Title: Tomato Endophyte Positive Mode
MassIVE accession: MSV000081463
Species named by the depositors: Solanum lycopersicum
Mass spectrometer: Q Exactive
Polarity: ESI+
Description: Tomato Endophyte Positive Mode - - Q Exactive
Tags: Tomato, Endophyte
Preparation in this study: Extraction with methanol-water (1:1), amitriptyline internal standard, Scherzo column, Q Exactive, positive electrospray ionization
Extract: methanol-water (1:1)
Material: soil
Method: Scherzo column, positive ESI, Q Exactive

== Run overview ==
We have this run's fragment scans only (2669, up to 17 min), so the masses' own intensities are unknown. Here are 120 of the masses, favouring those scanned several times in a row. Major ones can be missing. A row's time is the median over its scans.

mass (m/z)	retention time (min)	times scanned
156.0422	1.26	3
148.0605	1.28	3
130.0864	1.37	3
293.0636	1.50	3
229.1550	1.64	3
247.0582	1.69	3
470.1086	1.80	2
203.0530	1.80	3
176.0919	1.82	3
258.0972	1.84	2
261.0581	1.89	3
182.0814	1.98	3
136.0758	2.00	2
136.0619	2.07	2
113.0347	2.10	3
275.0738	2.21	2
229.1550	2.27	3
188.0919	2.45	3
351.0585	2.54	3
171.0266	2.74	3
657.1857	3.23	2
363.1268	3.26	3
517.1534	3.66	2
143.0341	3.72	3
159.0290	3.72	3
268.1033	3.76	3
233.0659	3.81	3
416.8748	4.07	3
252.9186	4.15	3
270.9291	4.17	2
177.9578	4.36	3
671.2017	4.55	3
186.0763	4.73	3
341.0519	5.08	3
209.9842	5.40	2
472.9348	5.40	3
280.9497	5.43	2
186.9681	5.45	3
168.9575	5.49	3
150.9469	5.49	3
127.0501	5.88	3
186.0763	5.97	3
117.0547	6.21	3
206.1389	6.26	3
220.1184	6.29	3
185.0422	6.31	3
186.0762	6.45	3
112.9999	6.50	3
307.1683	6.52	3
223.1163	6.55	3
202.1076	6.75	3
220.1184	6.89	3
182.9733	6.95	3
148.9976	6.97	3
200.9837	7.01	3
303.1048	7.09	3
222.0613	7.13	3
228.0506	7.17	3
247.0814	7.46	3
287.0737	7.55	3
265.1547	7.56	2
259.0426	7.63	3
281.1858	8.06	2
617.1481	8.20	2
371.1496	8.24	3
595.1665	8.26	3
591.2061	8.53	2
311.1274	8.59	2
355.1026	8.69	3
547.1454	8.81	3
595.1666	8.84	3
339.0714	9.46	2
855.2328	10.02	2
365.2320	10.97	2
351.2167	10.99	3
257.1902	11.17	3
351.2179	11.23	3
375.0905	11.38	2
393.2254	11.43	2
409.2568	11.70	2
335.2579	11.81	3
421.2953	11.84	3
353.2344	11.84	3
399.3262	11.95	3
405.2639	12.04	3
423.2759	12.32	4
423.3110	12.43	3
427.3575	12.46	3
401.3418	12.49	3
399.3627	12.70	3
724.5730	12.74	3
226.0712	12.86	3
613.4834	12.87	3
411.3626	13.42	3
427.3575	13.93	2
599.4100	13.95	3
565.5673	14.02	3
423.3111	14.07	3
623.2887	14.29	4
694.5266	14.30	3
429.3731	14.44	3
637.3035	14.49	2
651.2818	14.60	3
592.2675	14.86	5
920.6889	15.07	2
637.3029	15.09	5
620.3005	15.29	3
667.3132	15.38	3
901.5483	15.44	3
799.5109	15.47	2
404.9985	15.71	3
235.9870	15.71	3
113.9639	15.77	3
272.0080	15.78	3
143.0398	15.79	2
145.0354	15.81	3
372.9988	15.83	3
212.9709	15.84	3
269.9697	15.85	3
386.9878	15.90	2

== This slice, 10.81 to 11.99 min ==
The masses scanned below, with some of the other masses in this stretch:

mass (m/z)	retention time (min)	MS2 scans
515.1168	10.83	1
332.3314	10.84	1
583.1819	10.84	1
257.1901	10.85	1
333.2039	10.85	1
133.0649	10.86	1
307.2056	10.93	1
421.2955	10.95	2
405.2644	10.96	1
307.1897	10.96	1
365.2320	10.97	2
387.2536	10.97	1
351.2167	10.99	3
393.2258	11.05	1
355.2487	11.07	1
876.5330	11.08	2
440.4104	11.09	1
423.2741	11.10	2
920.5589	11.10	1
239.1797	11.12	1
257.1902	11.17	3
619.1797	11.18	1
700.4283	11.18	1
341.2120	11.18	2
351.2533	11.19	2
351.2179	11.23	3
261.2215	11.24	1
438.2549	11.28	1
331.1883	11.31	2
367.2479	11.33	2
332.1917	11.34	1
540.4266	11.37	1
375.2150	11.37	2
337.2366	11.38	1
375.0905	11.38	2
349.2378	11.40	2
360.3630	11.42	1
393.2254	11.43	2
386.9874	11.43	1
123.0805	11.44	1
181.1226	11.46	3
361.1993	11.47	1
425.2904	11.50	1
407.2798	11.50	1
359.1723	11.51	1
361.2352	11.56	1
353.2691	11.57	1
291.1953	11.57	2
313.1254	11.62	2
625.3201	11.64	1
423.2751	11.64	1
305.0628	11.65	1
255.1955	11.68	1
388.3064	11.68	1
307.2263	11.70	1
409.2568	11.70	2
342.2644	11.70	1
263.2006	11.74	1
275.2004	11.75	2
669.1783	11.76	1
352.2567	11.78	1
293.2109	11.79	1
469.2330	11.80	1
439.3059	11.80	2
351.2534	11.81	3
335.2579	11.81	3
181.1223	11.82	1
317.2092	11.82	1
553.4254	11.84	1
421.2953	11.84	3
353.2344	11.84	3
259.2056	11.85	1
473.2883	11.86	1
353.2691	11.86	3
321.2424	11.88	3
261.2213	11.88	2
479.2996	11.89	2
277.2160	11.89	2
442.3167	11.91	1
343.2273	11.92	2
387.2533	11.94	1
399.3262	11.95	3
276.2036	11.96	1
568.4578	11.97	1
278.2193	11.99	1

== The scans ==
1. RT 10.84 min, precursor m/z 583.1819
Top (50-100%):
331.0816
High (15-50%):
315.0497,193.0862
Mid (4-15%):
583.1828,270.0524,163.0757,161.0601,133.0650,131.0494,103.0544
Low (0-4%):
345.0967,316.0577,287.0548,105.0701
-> Tentative formulas, best first: C30H31O12+ 0.79. If right, neutral C30H30O12, [M+H]+. Under C30H31O12+: assigned ions: 331.0816 C17H15O7+, 315.0497 C16H11O7+, 193.0862 C11H13O3+, 163.0757 C10H11O2+, 161.0601 C10H9O2+, 133.0650 C9H9O+, 131.0494 C9H7O+, 103.0544 C8H7+.

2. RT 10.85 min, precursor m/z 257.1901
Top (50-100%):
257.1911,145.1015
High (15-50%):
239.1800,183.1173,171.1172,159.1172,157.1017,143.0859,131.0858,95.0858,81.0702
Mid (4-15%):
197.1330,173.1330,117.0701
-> Composition C18H25O+; not identified further. Confidence 1.00.
Peaks:
  81.0702 C6H9+
  95.0858 C7H11+
  117.0701 C9H9+
  131.0858 C10H11+
  143.0859 C11H11+
  145.1015 C11H13+
  157.1017 C12H13+
  159.1172 C12H15+ loss of C6H10O
  171.1172 C13H15+ loss of C5H10O
  173.1330 C13H17+ loss of C5H8O
  183.1173 C14H15+ loss of C4H10O
  197.1330 C15H17+ loss of C3H8O
  239.1800 C18H23+ loss of H2O
  257.1911 precursor

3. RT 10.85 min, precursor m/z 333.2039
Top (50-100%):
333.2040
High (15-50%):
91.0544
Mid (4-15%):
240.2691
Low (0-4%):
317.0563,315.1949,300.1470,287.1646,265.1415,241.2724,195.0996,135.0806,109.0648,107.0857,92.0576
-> Likely formula C18H30O4 ([M+Na]+, ion C18H30NaO4+). Confidence 0.95.
Peaks:
  91.0544 C7H7+
  195.0996 C9H16NaO3+
  333.2040 precursor

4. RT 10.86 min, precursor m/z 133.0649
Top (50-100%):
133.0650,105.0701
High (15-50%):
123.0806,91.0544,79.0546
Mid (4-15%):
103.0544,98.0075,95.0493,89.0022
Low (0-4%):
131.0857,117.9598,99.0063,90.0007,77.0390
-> Composition C9H9O+; not identified further. Confidence 1.00. Class: Benzene and substituted derivatives.
Peaks:
  79.0546 C6H7+ loss of C3H2O
  91.0544 C7H7+ loss of C2H2O
  95.0493 C6H7O+ loss of C3H2
  103.0544 C8H7+ loss of CH2O
  105.0701 C8H9+ loss of CO
  133.0650 precursor

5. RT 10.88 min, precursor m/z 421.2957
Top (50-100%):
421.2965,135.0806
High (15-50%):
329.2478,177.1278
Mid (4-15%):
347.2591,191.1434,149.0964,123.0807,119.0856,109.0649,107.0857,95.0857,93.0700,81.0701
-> Composition C25H41O5+; not identified further. Confidence 0.92.
Peaks:
  81.0701 C6H9+
  93.0700 C7H9+
  95.0857 C7H11+
  107.0857 C8H11+
  109.0649 C7H9O+
  119.0856 C9H11+
  123.0807 C8H11O+
  135.0806 C9H11O+
  149.0964 C10H13O+
  177.1278 C12H17O+
  191.1434 C13H19O+
  329.2478 C22H33O2+ loss of C3H8O3
  347.2591 C22H35O3+ loss of C3H6O2
  421.2965 precursor

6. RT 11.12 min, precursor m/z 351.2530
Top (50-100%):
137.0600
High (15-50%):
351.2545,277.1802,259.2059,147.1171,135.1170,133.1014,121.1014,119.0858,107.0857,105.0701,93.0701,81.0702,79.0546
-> Tentatively the lipid MG 18:4 (C21H34O4, [M+H]+). Confidence 0.53.
Peaks:
  79.0546 C6H7+
  81.0702 C6H9+
  93.0701 C7H9+
  105.0701 C8H9+
  107.0857 C8H11+
  119.0858 C9H11+
  121.1014 C9H13+
  133.1014 C10H13+
  135.1170 C10H15+
  137.0600 C8H9O2+
  147.1171 C11H15+
  259.2059 C18H27O+ loss of C3H8O3
  277.1802 C17H25O3+ loss of C4H10O
  351.2545 precursor

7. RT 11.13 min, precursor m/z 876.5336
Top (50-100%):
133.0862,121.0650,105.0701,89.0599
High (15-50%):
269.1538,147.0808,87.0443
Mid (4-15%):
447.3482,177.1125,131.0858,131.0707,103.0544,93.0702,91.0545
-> Likely formula C44H74O16 ([M+NH4]+, ion C44H78NO16+). Confidence 0.75.
Peaks:
  87.0443 C4H7O2+
  89.0599 C4H9O2+
  91.0545 C7H7+
  93.0702 C7H9+
  103.0544 C8H7+
  105.0701 C8H9+
  121.0650 C8H9O+
  131.0707 C6H11O3+
  131.0858 C10H11+
  133.0862 C6H13O3+
  147.0808 C10H11O+
  177.1125 C8H17O4+
  269.1538 C18H21O2+
  447.3482 C28H47O4+

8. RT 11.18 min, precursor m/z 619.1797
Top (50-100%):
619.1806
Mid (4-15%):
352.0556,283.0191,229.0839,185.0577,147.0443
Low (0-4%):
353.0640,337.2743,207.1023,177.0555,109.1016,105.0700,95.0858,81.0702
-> Tentative composition C31H32NaO12+. Another ion of the same compound would help confirm this. Confidence 0.74.
Peaks:
  81.0702 C6H9+
  95.0858 C7H11+
  105.0700 C8H9+
  109.1016 C8H13+
  147.0443 C9H7O2+
  177.0555 C10H9O3+
  185.0577 C10H10NaO2+
  207.1023 C12H15O3+
  229.0839 C12H14NaO3+
  352.0556 C17H13NaO7+•
  353.0640 C17H14NaO7+
  619.1806 precursor

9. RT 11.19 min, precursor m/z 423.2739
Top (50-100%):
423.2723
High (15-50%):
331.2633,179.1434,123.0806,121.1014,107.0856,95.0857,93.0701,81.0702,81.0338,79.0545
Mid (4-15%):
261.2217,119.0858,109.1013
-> Composition C24H39O6+; not identified further. A better scan would help confirm this. Confidence 0.96.
Peaks:
  79.0545 C6H7+
  81.0338 C5H5O+
  81.0702 C6H9+
  93.0701 C7H9+
  95.0857 C7H11+
  107.0856 C8H11+
  109.1013 C8H13+
  119.0858 C9H11+
  121.1014 C9H13+
  123.0806 C8H11O+
  179.1434 C12H19O+
  261.2217 C18H29O+
  331.2633 C22H35O2+ loss of C2H4O4
  423.2723 precursor

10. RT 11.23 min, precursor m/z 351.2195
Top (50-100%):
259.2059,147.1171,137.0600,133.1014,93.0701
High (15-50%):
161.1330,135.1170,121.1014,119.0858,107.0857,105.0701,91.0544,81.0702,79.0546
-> Tentative composition C20H31O5+. Confidence 0.72.
Peaks:
  79.0546 C6H7+
  81.0702 C6H9+
  91.0544 C7H7+
  93.0701 C7H9+
  105.0701 C8H9+
  107.0857 C8H11+
  119.0858 C9H11+
  121.1014 C9H13+
  133.1014 C10H13+
  135.1170 C10H15+
  137.0600 C8H9O2+
  147.1171 C11H15+
  161.1330 C12H17+
  259.2059 C18H27O+ loss of C2H4O4

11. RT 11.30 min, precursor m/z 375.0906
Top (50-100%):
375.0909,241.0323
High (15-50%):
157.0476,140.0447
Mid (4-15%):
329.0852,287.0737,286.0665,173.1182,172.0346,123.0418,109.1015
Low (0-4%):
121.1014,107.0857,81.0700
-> Likely formula C13H20O11 ([M+Na]+, ion C13H20NaO11+). Confidence 0.81.
Peaks:
  109.1015 C8H13+
  123.0418 C5H8NaO2+
  157.0476 C5H10NaO4+
  173.1182 C9H17O3+
  241.0323 C8H10NaO7+
  287.0737 C10H16NaO8+ loss of C3H4O3
  329.0852 C12H18NaO9+ loss of CH2O2
  375.0909 precursor

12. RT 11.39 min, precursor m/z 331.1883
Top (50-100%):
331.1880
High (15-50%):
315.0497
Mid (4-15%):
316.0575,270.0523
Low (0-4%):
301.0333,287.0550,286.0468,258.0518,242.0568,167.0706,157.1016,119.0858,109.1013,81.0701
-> Tentative composition C18H28NaO4+. A better scan would help confirm this.

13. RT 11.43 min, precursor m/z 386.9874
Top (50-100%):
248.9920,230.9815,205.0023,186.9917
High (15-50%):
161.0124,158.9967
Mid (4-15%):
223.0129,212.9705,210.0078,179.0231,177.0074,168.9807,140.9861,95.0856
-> Reads as metal adduct ion. Confidence 0.82.

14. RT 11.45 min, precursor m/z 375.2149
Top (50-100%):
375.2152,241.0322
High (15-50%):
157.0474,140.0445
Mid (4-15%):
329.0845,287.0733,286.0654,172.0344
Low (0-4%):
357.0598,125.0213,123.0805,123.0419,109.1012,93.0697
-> Likely formula C20H32O5 ([M+Na]+, ion C20H32NaO5+).

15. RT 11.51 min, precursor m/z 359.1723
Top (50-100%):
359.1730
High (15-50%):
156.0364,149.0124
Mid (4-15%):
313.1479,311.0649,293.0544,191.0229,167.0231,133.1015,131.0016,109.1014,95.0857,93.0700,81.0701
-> Small ions: 133.1015 C10H13+, 109.1014 C8H13+, 95.0857 C7H11+, 93.0700 C7H9+, 81.0701 C6H9+.

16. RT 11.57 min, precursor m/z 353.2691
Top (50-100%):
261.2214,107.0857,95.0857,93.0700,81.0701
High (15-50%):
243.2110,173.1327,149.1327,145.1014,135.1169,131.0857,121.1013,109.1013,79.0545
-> Tentatively the lipid MG 18:3 (C21H36O4, [M+H]+). Confidence 0.57.
Peaks:
  79.0545 C6H7+
  81.0701 C6H9+
  93.0700 C7H9+
  95.0857 C7H11+
  107.0857 C8H11+
  109.1013 C8H13+
  121.1013 C9H13+
  131.0857 C10H11+
  135.1169 C10H15+
  145.1014 C11H13+
  149.1327 C11H17+
  173.1327 C13H17+
  243.2110 C18H27+
  261.2214 C18H29O+ loss of C3H8O3

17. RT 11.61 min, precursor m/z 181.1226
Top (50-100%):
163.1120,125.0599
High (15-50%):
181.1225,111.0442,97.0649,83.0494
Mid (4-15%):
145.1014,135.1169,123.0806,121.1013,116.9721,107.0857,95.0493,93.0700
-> Composition C11H17O2+; not identified further. Confidence 1.00.
Peaks:
  83.0494 C5H7O+ loss of C6H10O
  93.0700 C7H9+ loss of C4H8O2
  95.0493 C6H7O+ loss of C5H10O
  97.0649 C6H9O+ loss of C5H8O
  107.0857 C8H11+ loss of C3H6O2
  111.0442 C6H7O2+ loss of C5H10
  121.1013 C9H13+ loss of C2H4O2
  123.0806 C8H11O+ loss of C3H6O
  125.0599 C7H9O2+ loss of C4H8
  135.1169 C10H15+ loss of CH2O2
  145.1014 C11H13+ loss of 2 H2O
  163.1120 C11H15O+ loss of H2O
  181.1225 precursor

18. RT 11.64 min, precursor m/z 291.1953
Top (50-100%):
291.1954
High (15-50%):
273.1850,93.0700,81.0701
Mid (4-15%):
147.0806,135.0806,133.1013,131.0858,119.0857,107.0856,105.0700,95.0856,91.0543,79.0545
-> Level 3: related to the [M+H-H2O]+ ion of FA 18:4+1O, CCC=CCC1C(=O)C=CC1CCCCCCCC(=O)O, with +O (+15.9949 Da). That gives C18H27O3+. Probably an extra oxygen (hydroxylated or oxidized form); the site is not known. The link is tentative.
Peaks:
  79.0545 C6H7+
  81.0701 C6H9+
  91.0543 C7H7+
  93.0700 C7H9+
  95.0856 C7H11+
  105.0700 C8H9+
  107.0856 C8H11+
  119.0857 C9H11+
  131.0858 C10H11+
  133.1013 C10H13+
  135.0806 C9H11O+
  147.0806 C10H11O+
  273.1850 C18H25O2+ loss of H2O
  291.1954 precursor

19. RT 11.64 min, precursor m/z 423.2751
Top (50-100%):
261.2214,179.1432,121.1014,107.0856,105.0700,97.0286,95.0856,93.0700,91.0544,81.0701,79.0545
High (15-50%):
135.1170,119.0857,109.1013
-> Composition C24H39O6+; not identified further. Confidence 0.99.
Peaks:
  79.0545 C6H7+
  81.0701 C6H9+
  91.0544 C7H7+
  93.0700 C7H9+
  95.0856 C7H11+
  97.0286 C5H5O2+
  105.0700 C8H9+
  107.0856 C8H11+
  109.1013 C8H13+
  119.0857 C9H11+
  121.1014 C9H13+
  135.1170 C10H15+
  179.1432 C12H19O+
  261.2214 C18H29O+

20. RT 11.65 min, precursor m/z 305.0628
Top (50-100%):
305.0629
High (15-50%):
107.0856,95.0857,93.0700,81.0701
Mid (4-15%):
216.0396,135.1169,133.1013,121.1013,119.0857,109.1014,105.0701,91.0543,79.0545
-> Tentative formulas, best first: C11H17N2O4S2+ 0.53; C13H14NaO7+ 0.14. If right, neutral C11H16N2O4S2, [M+H]+. Under C11H17N2O4S2+: assigned product ions: 135.1169 C10H15+, 133.1013 C10H13+, 121.1013 C9H13+, 119.0857 C9H11+, 109.1014 C8H13+, 107.0856 C8H11+, 105.0701 C8H9+, 95.0857 C7H11+, 93.0700 C7H9+, 91.0543 C7H7+, 81.0701 C6H9+, 79.0545 C6H7+.

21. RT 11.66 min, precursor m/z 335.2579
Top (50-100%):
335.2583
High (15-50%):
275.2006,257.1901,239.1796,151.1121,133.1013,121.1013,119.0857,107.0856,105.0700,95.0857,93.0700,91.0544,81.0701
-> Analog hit: FA 18:2;O3 | [M+H-2H2O]+ | delta +42.0470 | +C3H6. That gives C21H35O3+. Probably C3H6 more (longer chain); the site is not known. The formula is firmer than the structure.
Peaks:
  81.0701 C6H9+
  91.0544 C7H7+
  93.0700 C7H9+
  95.0857 C7H11+
  105.0700 C8H9+
  107.0856 C8H11+
  119.0857 C9H11+
  121.1013 C9H13+
  133.1013 C10H13+
  151.1121 C10H15O+
  239.1796 C18H23+
  257.1901 C18H25O+
  275.2006 C18H27O2+ loss of C3H8O
  335.2583 precursor

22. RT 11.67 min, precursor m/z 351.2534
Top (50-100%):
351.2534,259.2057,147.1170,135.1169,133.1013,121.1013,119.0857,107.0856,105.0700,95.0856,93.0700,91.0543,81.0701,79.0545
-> Tentatively the lipid MG 18:4 (C21H34O4, [M+H]+). Confidence 0.68.
Peaks:
  79.0545 C6H7+
  81.0701 C6H9+
  91.0543 C7H7+
  93.0700 C7H9+
  95.0856 C7H11+
  105.0700 C8H9+
  107.0856 C8H11+
  119.0857 C9H11+
  121.1013 C9H13+
  133.1013 C10H13+
  135.1169 C10H15+
  147.1170 C11H15+
  259.2057 C18H27O+ loss of C3H8O3
  351.2534 precursor

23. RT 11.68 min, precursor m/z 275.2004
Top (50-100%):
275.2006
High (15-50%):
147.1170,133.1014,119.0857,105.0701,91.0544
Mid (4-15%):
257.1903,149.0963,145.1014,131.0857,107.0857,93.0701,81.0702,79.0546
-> Composition C18H27O2+; not identified further. Confidence 1.00. Class: Fatty Acyls.
Peaks:
  79.0546 C6H7+
  81.0702 C6H9+
  91.0544 C7H7+
  93.0701 C7H9+
  105.0701 C8H9+
  107.0857 C8H11+
  119.0857 C9H11+
  131.0857 C10H11+
  133.1014 C10H13+
  145.1014 C11H13+
  147.1170 C11H15+
  149.0963 C10H13O+
  257.1903 C18H25O+ loss of H2O
  275.2006 precursor

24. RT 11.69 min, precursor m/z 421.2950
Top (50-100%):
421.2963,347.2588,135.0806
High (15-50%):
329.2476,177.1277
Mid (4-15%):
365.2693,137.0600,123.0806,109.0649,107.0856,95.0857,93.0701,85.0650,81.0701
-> Tentative composition C25H41O5+. Confidence 0.77.
Peaks:
  81.0701 C6H9+
  85.0650 C5H9O+
  93.0701 C7H9+
  95.0857 C7H11+
  107.0856 C8H11+
  109.0649 C7H9O+
  123.0806 C8H11O+
  135.0806 C9H11O+
  137.0600 C8H9O2+
  177.1277 C12H17O+
  329.2476 C22H33O2+ loss of C3H8O3
  347.2588 C22H35O3+ loss of C3H6O2
  365.2693 C22H37O4+ loss of C3H4O
  421.2963 precursor

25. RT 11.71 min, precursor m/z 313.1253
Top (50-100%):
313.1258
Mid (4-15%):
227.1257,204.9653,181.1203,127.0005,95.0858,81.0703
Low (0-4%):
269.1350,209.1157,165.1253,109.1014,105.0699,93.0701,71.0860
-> Likely formula C13H22O7 ([M+Na]+, ion C13H22NaO7+). Confidence 0.93.
Peaks:
  71.0860 C5H11+
  81.0703 C6H9+
  93.0701 C7H9+
  95.0858 C7H11+
  105.0699 C8H9+
  109.1014 C8H13+
  127.0005 C3H4NaO4+
  165.1253 C9H18NaO+
  181.1203 C9H18NaO2+
  209.1157 C10H18NaO3+
  227.1257 C10H20NaO4+ loss of C3H2O3
  313.1258 precursor

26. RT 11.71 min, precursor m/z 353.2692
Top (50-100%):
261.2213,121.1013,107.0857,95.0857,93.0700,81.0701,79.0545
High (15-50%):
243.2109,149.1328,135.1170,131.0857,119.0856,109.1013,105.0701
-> Composition C21H37O4+; not identified further. Confidence 1.00. Class: Fatty Acyls.
Peaks:
  79.0545 C6H7+
  81.0701 C6H9+
  93.0700 C7H9+
  95.0857 C7H11+
  105.0701 C8H9+
  107.0857 C8H11+
  109.1013 C8H13+
  119.0856 C9H11+
  121.1013 C9H13+
  131.0857 C10H11+
  135.1170 C10H15+
  149.1328 C11H17+
  243.2109 C18H27+
  261.2213 C18H29O+ loss of C3H8O3

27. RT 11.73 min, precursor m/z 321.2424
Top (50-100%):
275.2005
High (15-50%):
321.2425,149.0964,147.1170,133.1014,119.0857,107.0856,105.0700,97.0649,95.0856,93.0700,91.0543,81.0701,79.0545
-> Tentatively the lipid FA 18:4;O ethyl ester (C20H32O3, [M+H]+). Confidence 0.69.
Peaks:
  79.0545 C6H7+
  81.0701 C6H9+
  91.0543 C7H7+
  93.0700 C7H9+
  95.0856 C7H11+
  97.0649 C6H9O+
  105.0700 C8H9+
  107.0856 C8H11+
  119.0857 C9H11+
  133.1014 C10H13+
  147.1170 C11H15+
  149.0964 C10H13O+
  275.2005 C18H27O2+ loss of C2H6O
  321.2425 precursor

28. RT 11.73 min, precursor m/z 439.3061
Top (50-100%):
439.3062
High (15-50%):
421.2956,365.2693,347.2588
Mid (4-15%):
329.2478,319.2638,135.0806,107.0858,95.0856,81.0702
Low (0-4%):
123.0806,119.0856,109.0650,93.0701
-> Composition C25H43O6+; not identified further. Confidence 0.99.
Peaks:
  81.0702 C6H9+
  93.0701 C7H9+
  95.0856 C7H11+
  107.0858 C8H11+
  109.0650 C7H9O+
  119.0856 C9H11+
  123.0806 C8H11O+
  135.0806 C9H11O+
  319.2638 C21H35O2+
  329.2478 C22H33O2+
  347.2588 C22H35O3+ loss of C3H8O3
  365.2693 C22H37O4+ loss of C3H6O2
  421.2956 C25H41O5+ loss of H2O
  439.3062 precursor

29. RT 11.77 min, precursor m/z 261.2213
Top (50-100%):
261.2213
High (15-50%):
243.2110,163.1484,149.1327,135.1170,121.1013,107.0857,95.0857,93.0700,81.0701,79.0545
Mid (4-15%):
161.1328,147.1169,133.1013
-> Composition C18H29O+; not identified further. Confidence 1.00. Class: Fatty Acyls.
Peaks:
  79.0545 C6H7+
  81.0701 C6H9+
  93.0700 C7H9+
  95.0857 C7H11+
  107.0857 C8H11+
  121.1013 C9H13+
  133.1013 C10H13+
  135.1170 C10H15+
  147.1169 C11H15+
  149.1327 C11H17+
  161.1328 C12H17+
  163.1484 C12H19+ loss of C6H10O
  243.2110 C18H27+ loss of H2O
  261.2213 precursor

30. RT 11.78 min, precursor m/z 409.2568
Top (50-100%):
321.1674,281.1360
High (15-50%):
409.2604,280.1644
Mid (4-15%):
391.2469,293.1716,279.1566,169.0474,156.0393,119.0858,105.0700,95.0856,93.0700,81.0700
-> Tentative composition C21H38NaO6+. A better scan would help confirm this. Confidence 0.51.
Peaks:
  81.0700 C6H9+
  93.0700 C7H9+
  95.0856 C7H11+
  105.0700 C8H9+
  119.0858 C9H11+
  169.0474 C6H10NaO4+
  279.1566 C14H24NaO4+
  281.1360 C13H22NaO5+
  293.1716 C15H26NaO4+
  321.1674 C16H26NaO5+ loss of C5H12O
  391.2469 C21H36NaO5+ loss of H2O
  409.2604 precursor

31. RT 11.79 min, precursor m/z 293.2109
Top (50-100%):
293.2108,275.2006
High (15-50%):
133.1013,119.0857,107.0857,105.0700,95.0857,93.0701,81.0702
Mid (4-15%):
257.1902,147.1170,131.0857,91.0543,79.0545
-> Composition C18H29O3+; not identified further. Confidence 1.00.
Chance of each structure:
  FA 18:4+1O, CCC=CCC1C(=O)C=CC1CCCCCCCC(=O)O as [M+H]+, p=0.10
  8-(3-hydroxy-5-oxo-2-pent-2-enylcyclopentyl)octanoic acid, CCC=CCC1C(O)CC(=O)C1CCCCCCCC(=O)O as [M+H-H2O]+, p=0.03
  something else, p=0.87
Peaks:
  79.0545 C6H7+
  81.0702 C6H9+
  91.0543 C7H7+
  93.0701 C7H9+
  95.0857 C7H11+
  105.0700 C8H9+
  107.0857 C8H11+
  119.0857 C9H11+
  131.0857 C10H11+
  133.1013 C10H13+
  147.1170 C11H15+
  257.1902 C18H25O+ loss of 2 H2O
  275.2006 C18H27O2+ loss of H2O
  293.2108 precursor

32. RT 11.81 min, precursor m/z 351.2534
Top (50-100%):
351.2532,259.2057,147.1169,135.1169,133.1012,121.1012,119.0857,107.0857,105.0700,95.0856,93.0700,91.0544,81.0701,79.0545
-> Tentatively the lipid MG 18:4 (C21H34O4, [M+H]+). Confidence 0.68.
Peaks:
  79.0545 C6H7+
  81.0701 C6H9+
  91.0544 C7H7+
  93.0700 C7H9+
  95.0856 C7H11+
  105.0700 C8H9+
  107.0857 C8H11+
  119.0857 C9H11+
  121.1012 C9H13+
  133.1012 C10H13+
  135.1169 C10H15+
  147.1169 C11H15+
  259.2057 C18H27O+ loss of C3H8O3
  351.2532 precursor

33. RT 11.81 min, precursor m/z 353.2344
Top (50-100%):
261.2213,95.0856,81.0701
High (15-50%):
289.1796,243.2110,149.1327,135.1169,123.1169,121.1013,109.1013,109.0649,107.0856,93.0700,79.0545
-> Tentative composition C20H33O5+. Another ion of the same compound would help confirm this. Confidence 0.87.
Peaks:
  79.0545 C6H7+
  81.0701 C6H9+
  93.0700 C7H9+
  95.0856 C7H11+
  107.0856 C8H11+
  109.0649 C7H9O+
  109.1013 C8H13+
  121.1013 C9H13+
  123.1169 C9H15+
  135.1169 C10H15+
  149.1327 C11H17+
  243.2110 C18H27+
  261.2213 C18H29O+ loss of C2H4O4
  289.1796 C18H25O3+

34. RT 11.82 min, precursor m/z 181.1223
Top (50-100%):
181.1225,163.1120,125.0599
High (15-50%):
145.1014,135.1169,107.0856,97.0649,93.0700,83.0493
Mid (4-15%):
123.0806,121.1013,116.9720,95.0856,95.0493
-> Likely formula C11H16O2 ([M+H]+, ion C11H17O2+). Confidence 0.94.
Chance of each structure for C11H16O2 [M+H]+:
  3-methyl-1-(7-oxabicyclo[2.2.1]heptan-2-yl)but-2-en-1-one, CC(C)=CC(=O)C1CC2CCC1O2, p=0.10
  2,2-dimethyl-5,6,7,8-tetrahydro-3H-chromen-4-one, CC1(C)CC(=O)C2=C(CCCC2)O1, p=0.06
  CC(C)=CC(=O)CC1CCCC1=O (in silico), p=0.03
  something else, p=0.81
Peaks:
  83.0493 C5H7O+ loss of C6H10O
  93.0700 C7H9+ loss of C4H8O2
  95.0493 C6H7O+ loss of C5H10O
  95.0856 C7H11+ loss of C4H6O2
  97.0649 C6H9O+ loss of C5H8O
  107.0856 C8H11+ loss of C3H6O2
  121.1013 C9H13+ loss of C2H4O2
  123.0806 C8H11O+ loss of C3H6O
  125.0599 C7H9O2+ loss of C4H8
  135.1169 C10H15+ loss of CH2O2
  145.1014 C11H13+ loss of 2 H2O
  163.1120 C11H15O+ loss of H2O
  181.1225 precursor

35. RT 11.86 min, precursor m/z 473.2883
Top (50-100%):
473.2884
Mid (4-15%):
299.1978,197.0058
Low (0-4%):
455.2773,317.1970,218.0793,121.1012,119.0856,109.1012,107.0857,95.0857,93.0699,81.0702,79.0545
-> Precursor loses H2O to 455.2773. Tentative formulas, best first: C26H42NaO6+ 0.66. If right, neutral C26H42O6, [M+Na]+. Under C26H42NaO6+: peaks explained: 455.2773 C26H40NaO5+, 317.1970 C16H29O6+, 299.1978 C18H28NaO2+, 197.0058 C6H6NaO6+, 121.1012 C9H13+, 119.0856 C9H11+, 109.1012 C8H13+, 107.0857 C8H11+, 95.0857 C7H11+, 93.0699 C7H9+, 81.0702 C6H9+, 79.0545 C6H7+.

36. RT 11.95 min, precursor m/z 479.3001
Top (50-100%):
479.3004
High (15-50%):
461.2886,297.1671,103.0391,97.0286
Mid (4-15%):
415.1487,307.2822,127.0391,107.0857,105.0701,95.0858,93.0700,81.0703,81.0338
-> Tentative composition C27H43O7+. Confidence 0.57.
Peaks:
  81.0338 C5H5O+
  81.0703 C6H9+
  93.0700 C7H9+
  95.0858 C7H11+
  97.0286 C5H5O2+
  103.0391 C4H7O3+
  105.0701 C8H9+
  107.0857 C8H11+
  127.0391 C6H7O3+
  461.2886 C27H41O6+ loss of H2O
  479.3004 precursor

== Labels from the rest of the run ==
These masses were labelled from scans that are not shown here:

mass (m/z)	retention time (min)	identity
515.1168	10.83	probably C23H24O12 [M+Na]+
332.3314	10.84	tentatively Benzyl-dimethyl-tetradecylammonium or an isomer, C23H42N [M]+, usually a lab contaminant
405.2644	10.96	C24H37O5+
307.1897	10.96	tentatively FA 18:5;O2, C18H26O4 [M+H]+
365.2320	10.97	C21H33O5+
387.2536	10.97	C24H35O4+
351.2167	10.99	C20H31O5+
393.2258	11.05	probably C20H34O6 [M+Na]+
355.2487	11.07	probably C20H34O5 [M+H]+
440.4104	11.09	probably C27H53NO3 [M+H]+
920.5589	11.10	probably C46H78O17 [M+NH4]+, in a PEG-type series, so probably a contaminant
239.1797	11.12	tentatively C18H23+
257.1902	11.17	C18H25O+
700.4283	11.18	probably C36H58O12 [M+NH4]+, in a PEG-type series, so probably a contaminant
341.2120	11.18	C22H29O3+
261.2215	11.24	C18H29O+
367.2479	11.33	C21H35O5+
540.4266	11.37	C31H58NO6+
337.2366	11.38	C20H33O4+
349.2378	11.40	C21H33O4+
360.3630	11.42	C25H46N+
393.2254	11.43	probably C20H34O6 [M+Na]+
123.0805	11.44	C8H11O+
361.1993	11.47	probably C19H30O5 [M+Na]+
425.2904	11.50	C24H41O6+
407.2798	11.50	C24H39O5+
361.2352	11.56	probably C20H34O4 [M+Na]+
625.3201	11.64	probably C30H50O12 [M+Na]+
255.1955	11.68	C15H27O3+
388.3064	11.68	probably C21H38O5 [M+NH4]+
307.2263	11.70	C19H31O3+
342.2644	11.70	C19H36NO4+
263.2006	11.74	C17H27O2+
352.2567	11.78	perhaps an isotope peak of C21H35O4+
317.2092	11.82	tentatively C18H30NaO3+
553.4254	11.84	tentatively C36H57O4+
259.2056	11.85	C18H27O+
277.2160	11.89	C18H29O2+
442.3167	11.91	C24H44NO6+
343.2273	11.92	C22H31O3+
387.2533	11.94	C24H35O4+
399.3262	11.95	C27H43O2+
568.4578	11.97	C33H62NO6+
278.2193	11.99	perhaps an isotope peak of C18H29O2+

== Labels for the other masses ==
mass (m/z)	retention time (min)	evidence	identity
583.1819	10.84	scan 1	unknown
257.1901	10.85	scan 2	C18H25O+
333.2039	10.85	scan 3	probably C18H30O4 [M+Na]+
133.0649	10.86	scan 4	C9H9O+
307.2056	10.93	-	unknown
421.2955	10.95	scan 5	C25H41O5+
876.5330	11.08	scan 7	probably C44H74O16 [M+NH4]+, in a PEG-type series, so probably a contaminant
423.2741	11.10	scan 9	probably C24H39O6+
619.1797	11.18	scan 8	tentatively C31H32NaO12+
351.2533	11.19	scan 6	tentatively MG 18:4, C21H34O4 [M+H]+
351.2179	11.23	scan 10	tentatively C20H31O5+
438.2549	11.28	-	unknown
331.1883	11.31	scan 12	tentatively C18H28NaO4+
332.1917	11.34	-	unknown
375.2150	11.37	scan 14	probably C20H32O5 [M+Na]+
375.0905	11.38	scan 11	probably C13H20O11 [M+Na]+
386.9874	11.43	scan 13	probably a metal adduct ion
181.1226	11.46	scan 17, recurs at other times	C11H17O2+ (perhaps background, or a peak's tail)
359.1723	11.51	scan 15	unknown
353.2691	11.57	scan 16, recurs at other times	tentatively MG 18:3, C21H36O4 [M+H]+ (perhaps background, or a peak's tail)
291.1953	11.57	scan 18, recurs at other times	C18H27O3+ (perhaps background, or a peak's tail)
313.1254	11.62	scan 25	probably C13H22O7 [M+Na]+
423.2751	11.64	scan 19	C24H39O6+
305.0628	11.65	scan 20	unknown
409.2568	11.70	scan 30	tentatively C21H38NaO6+
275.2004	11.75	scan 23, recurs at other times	C18H27O2+ (perhaps background, or a peak's tail)
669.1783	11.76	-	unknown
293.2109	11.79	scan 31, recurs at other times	C18H29O3+ (perhaps background, or a peak's tail)
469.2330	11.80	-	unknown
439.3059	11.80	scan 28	C25H43O6+
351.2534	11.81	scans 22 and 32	tentatively MG 18:4, C21H34O4 [M+H]+
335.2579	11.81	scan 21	C21H35O3+
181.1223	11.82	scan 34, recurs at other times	probably C11H16O2 [M+H]+ (perhaps background, or a peak's tail)
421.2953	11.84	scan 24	tentatively C25H41O5+
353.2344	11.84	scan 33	tentatively C20H33O5+
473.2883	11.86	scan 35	unknown
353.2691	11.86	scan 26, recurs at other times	C21H37O4+ (perhaps background, or a peak's tail)
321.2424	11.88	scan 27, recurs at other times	tentatively FA 18:4;O ethyl ester, C20H32O3 [M+H]+ (perhaps background, or a peak's tail)
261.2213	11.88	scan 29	C18H29O+
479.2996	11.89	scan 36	tentatively C27H43O7+
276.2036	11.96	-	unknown